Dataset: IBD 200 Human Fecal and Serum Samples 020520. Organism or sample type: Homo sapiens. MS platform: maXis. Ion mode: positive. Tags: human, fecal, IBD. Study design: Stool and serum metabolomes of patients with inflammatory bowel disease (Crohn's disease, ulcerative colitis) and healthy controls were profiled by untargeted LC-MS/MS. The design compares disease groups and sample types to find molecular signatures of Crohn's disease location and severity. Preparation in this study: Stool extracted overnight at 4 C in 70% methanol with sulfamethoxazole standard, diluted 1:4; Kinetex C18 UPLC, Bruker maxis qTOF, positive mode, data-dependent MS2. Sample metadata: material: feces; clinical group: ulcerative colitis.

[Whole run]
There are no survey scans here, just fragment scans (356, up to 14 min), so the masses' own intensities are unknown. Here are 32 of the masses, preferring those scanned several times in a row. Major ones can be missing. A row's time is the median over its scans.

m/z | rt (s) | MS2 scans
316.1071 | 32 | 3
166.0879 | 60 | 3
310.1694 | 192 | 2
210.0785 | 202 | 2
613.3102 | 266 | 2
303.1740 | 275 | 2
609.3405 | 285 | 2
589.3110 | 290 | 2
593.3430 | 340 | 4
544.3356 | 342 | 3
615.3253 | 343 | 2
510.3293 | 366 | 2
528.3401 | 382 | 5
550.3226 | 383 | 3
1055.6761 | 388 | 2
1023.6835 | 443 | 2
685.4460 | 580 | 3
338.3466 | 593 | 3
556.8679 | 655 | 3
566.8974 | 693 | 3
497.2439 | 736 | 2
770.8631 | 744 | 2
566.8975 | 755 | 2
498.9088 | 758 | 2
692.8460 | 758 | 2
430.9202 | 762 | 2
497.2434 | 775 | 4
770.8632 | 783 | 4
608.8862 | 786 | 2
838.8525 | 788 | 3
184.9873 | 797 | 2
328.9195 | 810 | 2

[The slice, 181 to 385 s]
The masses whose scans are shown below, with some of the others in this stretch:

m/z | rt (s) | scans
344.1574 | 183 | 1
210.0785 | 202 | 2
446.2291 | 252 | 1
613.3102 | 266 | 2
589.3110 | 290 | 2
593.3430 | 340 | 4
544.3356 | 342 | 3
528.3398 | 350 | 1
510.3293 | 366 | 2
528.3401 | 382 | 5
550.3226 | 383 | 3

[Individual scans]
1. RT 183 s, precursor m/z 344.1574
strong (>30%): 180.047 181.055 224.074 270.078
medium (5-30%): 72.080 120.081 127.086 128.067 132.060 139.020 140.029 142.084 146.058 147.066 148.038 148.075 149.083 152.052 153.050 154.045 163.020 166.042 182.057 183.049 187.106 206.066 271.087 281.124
Best ion formula, uncertain: C16H26NO5S+. Estimated probability 0.65.
Assigned peaks:
72.080 C4H10N+
120.081 C8H10N+
147.066 C6H11O4+ (C10H15NOS lost)
148.038 C8H6NO2+
148.075 C9H10NO+ (C7H16O4S lost)
152.052 C8H10NS+ (C8H16O5 lost)
163.020 C9H7OS+
180.047 C9H10NOS+ (C7H16O4 lost)
183.049 C9H11O2S+ (C7H15NO3 lost)
224.074 C11H14NO2S+ (C5H12O3 lost)
270.078 C12H16NO4S+ (C4H10O lost)

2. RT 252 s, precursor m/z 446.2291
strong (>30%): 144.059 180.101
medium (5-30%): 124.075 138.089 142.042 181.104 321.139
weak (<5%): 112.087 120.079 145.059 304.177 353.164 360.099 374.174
Best ion formula, uncertain: C23H32N3O6+. This ion alone may not settle the call. Estimated probability 0.51.
Assigned peaks:
112.087 C5H10N3+
124.075 C7H10NO+
180.101 C10H14NO2+

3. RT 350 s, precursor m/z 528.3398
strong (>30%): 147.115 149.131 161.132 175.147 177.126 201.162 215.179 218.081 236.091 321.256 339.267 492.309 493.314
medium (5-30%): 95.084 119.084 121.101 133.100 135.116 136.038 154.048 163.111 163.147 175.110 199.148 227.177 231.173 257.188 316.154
[M+H]+ of C31H45NO6; a weak lead is CC(CCC(=O)Nc1ccc(O)c(C(=O)O)c1)C1CCC2C3C(O)CC4CC(O)CCC4(C)C3CCC12C or something close to it. Estimated probability 0.51. Class: Steroids and steroid derivatives.
Candidates for C31H45NO6 [M+H]+, with the chance of each:
CC(CCC(=O)Nc1ccc(O)c(C(=O)O)c1)C1CCC2C3C(O)CC4CC(O)CCC4(C)C3CCC12C 21%
none of these 79%
Assigned peaks:
95.084 C7H11+
119.084 C9H11+
121.101 C9H13+
133.100 C10H13+
135.116 C10H15+
136.038 C7H6NO2+
147.115 C11H15+
149.131 C11H17+
154.048 C7H8NO3+
161.132 C12H17+
163.111 C11H15O+
163.147 C12H19+
175.110 C12H15O+
175.147 C13H19+
177.126 C12H17O+
199.148 C15H19+
201.162 C15H21+
215.179 C16H23+
218.081 C12H12NO3+
227.177 C17H23+
231.173 C16H23O+
236.091 C12H14NO4+
257.188 C18H25O+
316.154 C18H22NO4+
321.256 C24H33+
339.267 C24H35O+ (C7H11NO5 lost)
492.309 C31H42NO4+ (2 H2O lost)

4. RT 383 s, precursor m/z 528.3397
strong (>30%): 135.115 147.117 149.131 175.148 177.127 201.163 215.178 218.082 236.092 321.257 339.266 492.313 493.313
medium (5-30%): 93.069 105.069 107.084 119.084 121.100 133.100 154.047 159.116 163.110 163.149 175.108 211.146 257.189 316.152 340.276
[M+H]+ of C31H45NO6; a weak lead is CC(CCC(=O)Nc1ccc(O)c(C(=O)O)c1)C1CCC2C3C(O)CC4CC(O)CCC4(C)C3CCC12C or something close to it. Estimated probability 0.51. Class: Steroids and steroid derivatives.
Candidates for C31H45NO6 [M+H]+, with the chance of each:
CC(CCC(=O)Nc1ccc(O)c(C(=O)O)c1)C1CCC2C3C(O)CC4CC(O)CCC4(C)C3CCC12C 21%
none of these 79%
Assigned peaks:
93.069 C7H9+
105.069 C8H9+
107.084 C8H11+
119.084 C9H11+
121.100 C9H13+
133.100 C10H13+
147.117 C11H15+
149.131 C11H17+
159.116 C12H15+
163.149 C12H19+
175.148 C13H19+
177.127 C12H17O+
201.163 C15H21+
211.146 C16H19+
215.178 C16H23+
218.082 C12H12NO3+
236.092 C12H14NO4+
257.189 C18H25O+
316.152 C18H22NO4+
321.257 C24H33+
339.266 C24H35O+ (C7H11NO5 lost)
492.313 C31H42NO4+ (2 H2O lost)

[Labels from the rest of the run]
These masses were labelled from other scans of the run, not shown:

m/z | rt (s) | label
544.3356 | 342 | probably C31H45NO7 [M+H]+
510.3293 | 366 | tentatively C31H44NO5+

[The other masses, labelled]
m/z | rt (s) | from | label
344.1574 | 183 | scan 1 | tentatively C16H26NO5S+
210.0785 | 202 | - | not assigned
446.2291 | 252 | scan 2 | tentatively C23H32N3O6+
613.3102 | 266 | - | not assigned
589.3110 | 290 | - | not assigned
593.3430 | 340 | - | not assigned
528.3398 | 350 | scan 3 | tentatively CC(CCC(=O)Nc1ccc(O)c(C(=O)O)c1)C1CCC2C3C(O)CC4CC(O)CCC4(C)C3CCC12C or an isomer, C31H45NO6 [M+H]+
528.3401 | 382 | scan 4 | tentatively CC(CCC(=O)Nc1ccc(O)c(C(=O)O)c1)C1CCC2C3C(O)CC4CC(O)CCC4(C)C3CCC12C or an isomer, C31H45NO6 [M+H]+
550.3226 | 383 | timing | probably [M+Na]+ of the molecule that gives 528.3401 (C31H45NO6)

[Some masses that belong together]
- At 382 s, 2 masses probably come from one molecule, tentatively CC(CCC(=O)Nc1ccc(O)c(C(=O)O)c1)C1CCC2C3C(O)CC4CC(O)CCC4(C)C3CCC12C or an isomer (C31H45NO6): 528.3401 [M+H]+ and 550.3226 [M+Na]+.